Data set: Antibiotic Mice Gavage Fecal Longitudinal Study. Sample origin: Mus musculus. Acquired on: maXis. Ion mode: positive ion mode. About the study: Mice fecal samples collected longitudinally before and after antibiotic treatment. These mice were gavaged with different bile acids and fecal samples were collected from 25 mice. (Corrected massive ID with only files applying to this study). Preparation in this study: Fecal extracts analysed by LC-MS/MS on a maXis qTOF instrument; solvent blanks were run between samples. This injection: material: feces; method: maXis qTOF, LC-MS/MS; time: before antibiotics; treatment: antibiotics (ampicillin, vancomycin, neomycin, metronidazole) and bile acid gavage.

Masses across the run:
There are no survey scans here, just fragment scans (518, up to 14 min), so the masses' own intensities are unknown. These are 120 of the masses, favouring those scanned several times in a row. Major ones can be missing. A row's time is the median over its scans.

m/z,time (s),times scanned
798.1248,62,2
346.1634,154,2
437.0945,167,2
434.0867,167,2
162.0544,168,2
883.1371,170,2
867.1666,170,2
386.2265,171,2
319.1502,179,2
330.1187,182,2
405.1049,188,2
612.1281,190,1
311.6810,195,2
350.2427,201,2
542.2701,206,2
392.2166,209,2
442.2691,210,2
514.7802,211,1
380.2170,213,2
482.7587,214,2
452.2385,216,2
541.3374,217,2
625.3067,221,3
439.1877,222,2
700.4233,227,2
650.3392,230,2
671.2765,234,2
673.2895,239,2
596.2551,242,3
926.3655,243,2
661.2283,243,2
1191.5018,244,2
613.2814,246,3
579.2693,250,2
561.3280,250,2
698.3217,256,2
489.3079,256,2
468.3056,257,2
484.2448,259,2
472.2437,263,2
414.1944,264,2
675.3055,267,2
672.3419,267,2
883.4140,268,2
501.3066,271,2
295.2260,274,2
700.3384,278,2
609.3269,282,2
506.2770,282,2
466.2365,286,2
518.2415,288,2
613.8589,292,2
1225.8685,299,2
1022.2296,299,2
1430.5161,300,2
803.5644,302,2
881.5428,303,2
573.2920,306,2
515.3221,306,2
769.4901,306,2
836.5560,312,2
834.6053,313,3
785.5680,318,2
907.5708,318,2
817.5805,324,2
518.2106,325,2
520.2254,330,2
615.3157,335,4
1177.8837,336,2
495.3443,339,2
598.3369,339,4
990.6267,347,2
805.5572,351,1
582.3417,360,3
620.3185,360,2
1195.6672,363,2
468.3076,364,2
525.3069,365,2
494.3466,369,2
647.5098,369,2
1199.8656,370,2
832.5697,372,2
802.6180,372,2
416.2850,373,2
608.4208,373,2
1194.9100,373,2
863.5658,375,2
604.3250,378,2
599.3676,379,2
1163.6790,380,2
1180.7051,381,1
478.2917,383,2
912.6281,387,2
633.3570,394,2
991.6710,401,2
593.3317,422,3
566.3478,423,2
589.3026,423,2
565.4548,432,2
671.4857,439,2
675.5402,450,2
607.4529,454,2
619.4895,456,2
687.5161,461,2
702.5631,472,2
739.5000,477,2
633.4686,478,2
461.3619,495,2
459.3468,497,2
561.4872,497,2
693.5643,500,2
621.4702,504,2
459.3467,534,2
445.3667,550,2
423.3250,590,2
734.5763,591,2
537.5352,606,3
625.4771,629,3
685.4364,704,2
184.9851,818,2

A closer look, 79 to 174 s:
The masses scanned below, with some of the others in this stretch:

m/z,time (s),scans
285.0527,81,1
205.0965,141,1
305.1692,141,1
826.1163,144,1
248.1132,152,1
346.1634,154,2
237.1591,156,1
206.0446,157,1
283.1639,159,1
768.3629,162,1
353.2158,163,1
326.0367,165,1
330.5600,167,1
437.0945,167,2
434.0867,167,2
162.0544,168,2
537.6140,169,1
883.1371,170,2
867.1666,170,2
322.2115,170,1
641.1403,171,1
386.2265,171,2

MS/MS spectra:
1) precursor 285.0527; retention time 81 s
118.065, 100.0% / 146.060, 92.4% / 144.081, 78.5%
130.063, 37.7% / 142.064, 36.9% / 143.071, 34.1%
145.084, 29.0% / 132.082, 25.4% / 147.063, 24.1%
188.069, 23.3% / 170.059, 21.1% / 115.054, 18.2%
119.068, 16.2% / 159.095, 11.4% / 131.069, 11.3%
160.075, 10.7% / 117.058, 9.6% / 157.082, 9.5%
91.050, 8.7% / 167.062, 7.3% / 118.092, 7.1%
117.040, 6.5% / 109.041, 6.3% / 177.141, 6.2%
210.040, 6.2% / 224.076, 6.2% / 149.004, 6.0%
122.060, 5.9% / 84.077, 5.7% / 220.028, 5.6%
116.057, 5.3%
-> [M+H]+ of C11H12N2O5S; best candidate, uncertain: 3-(1H-indol-3-yl)-2-(sulfoamino)propanoic acid, O=C(O)C(Cc1c[nH]c2ccccc12)NS(=O)(=O)O.
Structure candidates for C11H12N2O5S [M+H]+, most likely first:
  3-(1H-indol-3-yl)-2-(sulfoamino)propanoic acid, O=C(O)C(Cc1c[nH]c2ccccc12)NS(=O)(=O)O 0.66
  sulfo (2S)-2-amino-3-(1H-indol-3-yl)propanoate, NC(Cc1c[nH]c2ccccc12)C(=O)OS(=O)(=O)O 0.04
  sulfino 2-amino-3-(1H-indol-3-yl)propaneperoxoate, NC(Cc1c[nH]c2ccccc12)C(=O)OOS(=O)O 0.03
  something else 0.27
Fragment ions:
  91.050 = C2H7N2O2+
  115.054 = C9H7+
  118.065 = C8H8N+
  122.060 = C7H8NO+
  142.064 = C10H8N+
  144.081 = C10H10N+
  146.060 = C9H8NO+
  160.075 = C10H10NO+
  167.062 = C8H11N2S+
  188.069 = C11H10NO2+ (loss of H3NO3S)
  210.040 = C9H8NO5+ (loss of C2H5NS)
  220.028 = C7H10NO5S+ (loss of C4H3N)

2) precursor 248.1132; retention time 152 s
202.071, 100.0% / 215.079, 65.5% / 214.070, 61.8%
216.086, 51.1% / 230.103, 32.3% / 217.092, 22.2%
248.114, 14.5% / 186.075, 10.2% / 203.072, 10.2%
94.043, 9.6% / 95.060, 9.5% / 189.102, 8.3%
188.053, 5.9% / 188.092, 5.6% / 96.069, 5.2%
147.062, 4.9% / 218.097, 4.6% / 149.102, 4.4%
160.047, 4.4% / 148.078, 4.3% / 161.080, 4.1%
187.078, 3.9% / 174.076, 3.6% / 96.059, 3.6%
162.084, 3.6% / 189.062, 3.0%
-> C11H14N5O2+; most likely C11H13N5O2 as [M+H]+. No structure assigned. This scan alone may not settle the call.
Structure candidates for C11H13N5O2 [M+H]+, most likely first:
  CC(CO)c1cn2c3nc[nH]c3c(=O)n(C)c2n1 (in silico) 0.11
  something else 0.89
Fragment ions:
  95.060 = C5H7N2+
  188.092 = C9H10N5+ (loss of C2H4O2)
  202.071 = C9H8N5O+ (loss of C2H6O)
  215.079 = C10H9N5O+•
  216.086 = C10H10N5O+ (loss of CH4O)
  230.103 = C11H12N5O+ (loss of H2O)
  248.114 = C11H14N5O2+ precursor

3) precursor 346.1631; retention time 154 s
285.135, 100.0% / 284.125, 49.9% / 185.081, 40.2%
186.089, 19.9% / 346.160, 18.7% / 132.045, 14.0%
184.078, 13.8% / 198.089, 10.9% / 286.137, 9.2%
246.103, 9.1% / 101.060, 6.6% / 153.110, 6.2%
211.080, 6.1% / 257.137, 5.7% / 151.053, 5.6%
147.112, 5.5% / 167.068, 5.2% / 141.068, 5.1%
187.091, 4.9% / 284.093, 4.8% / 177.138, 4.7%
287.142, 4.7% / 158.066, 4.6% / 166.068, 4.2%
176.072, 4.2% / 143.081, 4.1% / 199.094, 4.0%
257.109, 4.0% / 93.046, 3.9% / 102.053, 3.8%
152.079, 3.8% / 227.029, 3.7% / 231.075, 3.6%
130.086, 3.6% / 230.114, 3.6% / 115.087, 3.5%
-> Tentative composition C19H24NO5+.
Fragment ions:
  101.060 = C5H9O2+
  132.045 = C8H6NO+
  185.081 = C9H13O4+
  198.089 = C10H14O4+•
  257.137 = C13H21O5+ (loss of C6H3N)
  285.135 = C17H19NO3+•
  346.160 = C19H24NO5+ precursor

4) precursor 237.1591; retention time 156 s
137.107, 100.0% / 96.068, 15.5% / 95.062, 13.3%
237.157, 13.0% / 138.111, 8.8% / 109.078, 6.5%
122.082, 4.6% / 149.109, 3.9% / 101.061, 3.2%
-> Tentative composition C13H21N2O2+. This scan alone may not settle the call.
Fragment ions:
  137.107 = C8H13N2+
  237.157 = C13H21N2O2+ precursor

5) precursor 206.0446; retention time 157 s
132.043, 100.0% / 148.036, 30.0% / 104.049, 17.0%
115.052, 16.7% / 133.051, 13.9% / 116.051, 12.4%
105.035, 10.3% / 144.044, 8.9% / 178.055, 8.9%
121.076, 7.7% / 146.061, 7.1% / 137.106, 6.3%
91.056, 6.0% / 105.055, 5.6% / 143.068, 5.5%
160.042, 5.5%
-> Composition C10H8NO4+; not identified further. This scan alone may not settle the call.

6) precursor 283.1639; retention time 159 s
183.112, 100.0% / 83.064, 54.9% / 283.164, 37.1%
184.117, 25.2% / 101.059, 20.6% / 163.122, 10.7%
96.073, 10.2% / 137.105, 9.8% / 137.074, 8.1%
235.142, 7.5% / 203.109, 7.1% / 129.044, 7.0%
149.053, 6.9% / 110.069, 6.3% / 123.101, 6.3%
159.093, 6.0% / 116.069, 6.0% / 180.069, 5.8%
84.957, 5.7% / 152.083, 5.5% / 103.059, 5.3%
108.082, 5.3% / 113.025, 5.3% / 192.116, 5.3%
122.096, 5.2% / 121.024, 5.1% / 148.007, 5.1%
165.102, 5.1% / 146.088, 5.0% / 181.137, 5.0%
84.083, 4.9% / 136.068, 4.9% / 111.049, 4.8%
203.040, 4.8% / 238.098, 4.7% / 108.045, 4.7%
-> Low-mass fragments fit 163.122 C10H15N2+, 122.096 C8H12N+.

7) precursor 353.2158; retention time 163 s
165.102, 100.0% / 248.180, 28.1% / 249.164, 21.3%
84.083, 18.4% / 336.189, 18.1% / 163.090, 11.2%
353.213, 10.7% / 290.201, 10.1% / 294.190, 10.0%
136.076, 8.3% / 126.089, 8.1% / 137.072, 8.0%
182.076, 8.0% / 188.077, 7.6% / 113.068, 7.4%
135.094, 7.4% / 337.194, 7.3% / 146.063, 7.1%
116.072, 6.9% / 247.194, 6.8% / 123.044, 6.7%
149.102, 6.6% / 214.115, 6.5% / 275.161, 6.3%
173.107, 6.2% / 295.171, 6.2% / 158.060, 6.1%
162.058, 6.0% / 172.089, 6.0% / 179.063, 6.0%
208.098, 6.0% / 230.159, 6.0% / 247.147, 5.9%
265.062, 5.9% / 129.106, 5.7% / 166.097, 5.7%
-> Tentative composition C17H29N4O4+. This scan alone may not settle the call.

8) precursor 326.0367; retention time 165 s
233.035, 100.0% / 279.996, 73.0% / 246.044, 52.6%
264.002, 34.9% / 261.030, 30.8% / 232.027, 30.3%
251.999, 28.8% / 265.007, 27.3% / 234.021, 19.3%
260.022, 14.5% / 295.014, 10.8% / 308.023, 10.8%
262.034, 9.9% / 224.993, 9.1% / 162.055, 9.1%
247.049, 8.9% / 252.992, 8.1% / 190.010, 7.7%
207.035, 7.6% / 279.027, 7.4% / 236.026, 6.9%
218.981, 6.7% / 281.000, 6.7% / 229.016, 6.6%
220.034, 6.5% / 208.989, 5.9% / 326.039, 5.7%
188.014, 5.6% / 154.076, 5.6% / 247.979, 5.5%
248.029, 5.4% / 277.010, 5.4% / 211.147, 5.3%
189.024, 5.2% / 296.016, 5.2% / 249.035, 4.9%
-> Likely Urothion, CSc1c(C(O)CO)sc2nc3nc(N)[nH]c(=O)c3nc12 (C11H11N5O3S2, [M+H]+).
Structure candidates for C11H11N5O3S2 [M+H]+, most likely first:
  Urothion, CSc1c(C(O)CO)sc2nc3nc(N)[nH]c(=O)c3nc12 0.74
  something else 0.26
Fragment ions:
  162.055 = C9H8NO2+
  190.010 = C5H8N3OS2+
  232.027 = C9H6N5OS+ (loss of C2H6O2S)
  233.035 = C9H7N5OS+•
  246.044 = C10H8N5OS+ (loss of CH4O2S)
  251.999 = C8H6N5OS2+ (loss of C3H6O2)
  260.022 = C10H6N5O2S+
  261.030 = C10H7N5O2S+•
  265.007 = C9H7N5OS2+•
  279.996 = C9H6N5O2S2+ (loss of C2H6O)
  326.039 = C11H12N5O3S2+ precursor

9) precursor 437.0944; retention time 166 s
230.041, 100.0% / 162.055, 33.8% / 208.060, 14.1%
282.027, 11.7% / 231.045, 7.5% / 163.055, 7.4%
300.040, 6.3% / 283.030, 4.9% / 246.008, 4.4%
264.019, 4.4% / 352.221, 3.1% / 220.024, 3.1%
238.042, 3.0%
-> Tentative composition C20H18N2NaO8+.
Fragment ions:
  162.055 = C9H8NO2+
  208.060 = C10H10NO4+
  230.041 = C10H9NNaO4+

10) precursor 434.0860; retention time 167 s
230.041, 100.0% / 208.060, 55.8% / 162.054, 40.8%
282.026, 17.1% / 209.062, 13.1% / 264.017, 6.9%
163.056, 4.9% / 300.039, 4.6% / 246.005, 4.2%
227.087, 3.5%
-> Ranked ion formulas (unconfirmed): C15H20N3O10S+, score 0.37.

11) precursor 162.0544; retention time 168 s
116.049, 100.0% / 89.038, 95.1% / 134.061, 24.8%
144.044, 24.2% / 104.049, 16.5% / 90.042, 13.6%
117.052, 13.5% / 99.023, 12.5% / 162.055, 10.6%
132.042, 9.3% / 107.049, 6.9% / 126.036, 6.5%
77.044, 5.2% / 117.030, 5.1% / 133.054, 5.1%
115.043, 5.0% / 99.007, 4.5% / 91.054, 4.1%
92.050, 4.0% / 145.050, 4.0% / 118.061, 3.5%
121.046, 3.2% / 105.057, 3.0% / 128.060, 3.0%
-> Composition C9H8NO2+; not identified further.
Fragment ions:
  89.038 = C7H5+ (loss of C2H3NO2)
  91.054 = C7H7+ (loss of C2HNO2)
  92.050 = C6H6N+ (loss of C3H2O2)
  104.049 = C7H6N+ (loss of C2H2O2)
  107.049 = C7H7O+ (loss of C2HNO)
  116.049 = C8H6N+ (loss of CH2O2)
  134.061 = C8H8NO+ (loss of CO)
  144.044 = C9H6NO+ (loss of H2O)
  162.055 = C9H8NO2+ precursor

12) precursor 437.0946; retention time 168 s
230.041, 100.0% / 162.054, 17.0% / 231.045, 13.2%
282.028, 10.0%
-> Tentative composition C20H18N2NaO8+.
Fragment ions:
  162.054 = C9H8NO2+
  230.041 = C10H9NNaO4+

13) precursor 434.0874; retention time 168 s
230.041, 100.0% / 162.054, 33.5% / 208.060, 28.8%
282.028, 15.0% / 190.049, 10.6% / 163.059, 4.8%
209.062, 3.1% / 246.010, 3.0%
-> Ranked ion formulas (unconfirmed): C15H20N3O10S+, score 0.10.

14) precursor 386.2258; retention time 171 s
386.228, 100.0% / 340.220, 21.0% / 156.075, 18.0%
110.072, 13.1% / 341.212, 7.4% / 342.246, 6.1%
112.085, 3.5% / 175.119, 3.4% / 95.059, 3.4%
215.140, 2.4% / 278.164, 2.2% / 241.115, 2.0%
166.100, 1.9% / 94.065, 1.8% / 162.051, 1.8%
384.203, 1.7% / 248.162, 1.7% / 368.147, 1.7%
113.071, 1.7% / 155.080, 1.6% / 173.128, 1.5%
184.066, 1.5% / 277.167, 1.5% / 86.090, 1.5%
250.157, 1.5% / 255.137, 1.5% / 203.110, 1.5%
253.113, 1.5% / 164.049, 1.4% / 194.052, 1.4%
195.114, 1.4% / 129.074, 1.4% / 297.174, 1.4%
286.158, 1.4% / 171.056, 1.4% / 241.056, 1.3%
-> Tentative composition C18H32N3O6+. This scan alone may not settle the call.

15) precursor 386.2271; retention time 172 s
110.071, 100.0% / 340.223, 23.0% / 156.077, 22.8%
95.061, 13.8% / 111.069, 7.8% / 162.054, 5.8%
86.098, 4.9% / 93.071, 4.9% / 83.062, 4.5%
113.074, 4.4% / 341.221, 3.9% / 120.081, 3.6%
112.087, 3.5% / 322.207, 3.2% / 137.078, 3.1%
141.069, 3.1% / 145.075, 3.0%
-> Tentative composition C18H32N3O6+.
Fragment ions:
  93.071 = C7H9+
  95.061 = C5H7N2+
  110.071 = C5H8N3+
  156.077 = C6H10N3O2+
  162.054 = C9H8NO2+
  340.223 = C17H30N3O4+ (loss of CH2O2)

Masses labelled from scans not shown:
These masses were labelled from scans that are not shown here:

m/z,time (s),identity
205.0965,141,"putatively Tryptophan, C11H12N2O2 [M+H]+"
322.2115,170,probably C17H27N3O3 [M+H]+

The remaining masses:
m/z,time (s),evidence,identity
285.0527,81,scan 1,"tentatively 3-(1H-indol-3-yl)-2-(sulfoamino)propanoic acid, C11H12N2O5S [M+H]+"
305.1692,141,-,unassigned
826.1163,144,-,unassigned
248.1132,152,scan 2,probably C11H13N5O2 [M+H]+
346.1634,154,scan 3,tentatively C19H24NO5+
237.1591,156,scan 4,tentatively C13H21N2O2+
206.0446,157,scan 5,probably C10H8NO4+
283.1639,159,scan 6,unassigned
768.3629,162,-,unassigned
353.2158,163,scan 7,tentatively C17H29N4O4+
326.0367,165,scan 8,"likely Urothion, C11H11N5O3S2 [M+H]+"
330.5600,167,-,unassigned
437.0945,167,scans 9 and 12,tentatively C20H18N2NaO8+
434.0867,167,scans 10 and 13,unassigned
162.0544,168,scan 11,C9H8NO2+
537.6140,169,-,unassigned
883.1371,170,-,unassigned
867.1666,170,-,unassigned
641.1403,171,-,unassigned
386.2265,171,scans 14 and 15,tentatively C18H32N3O6+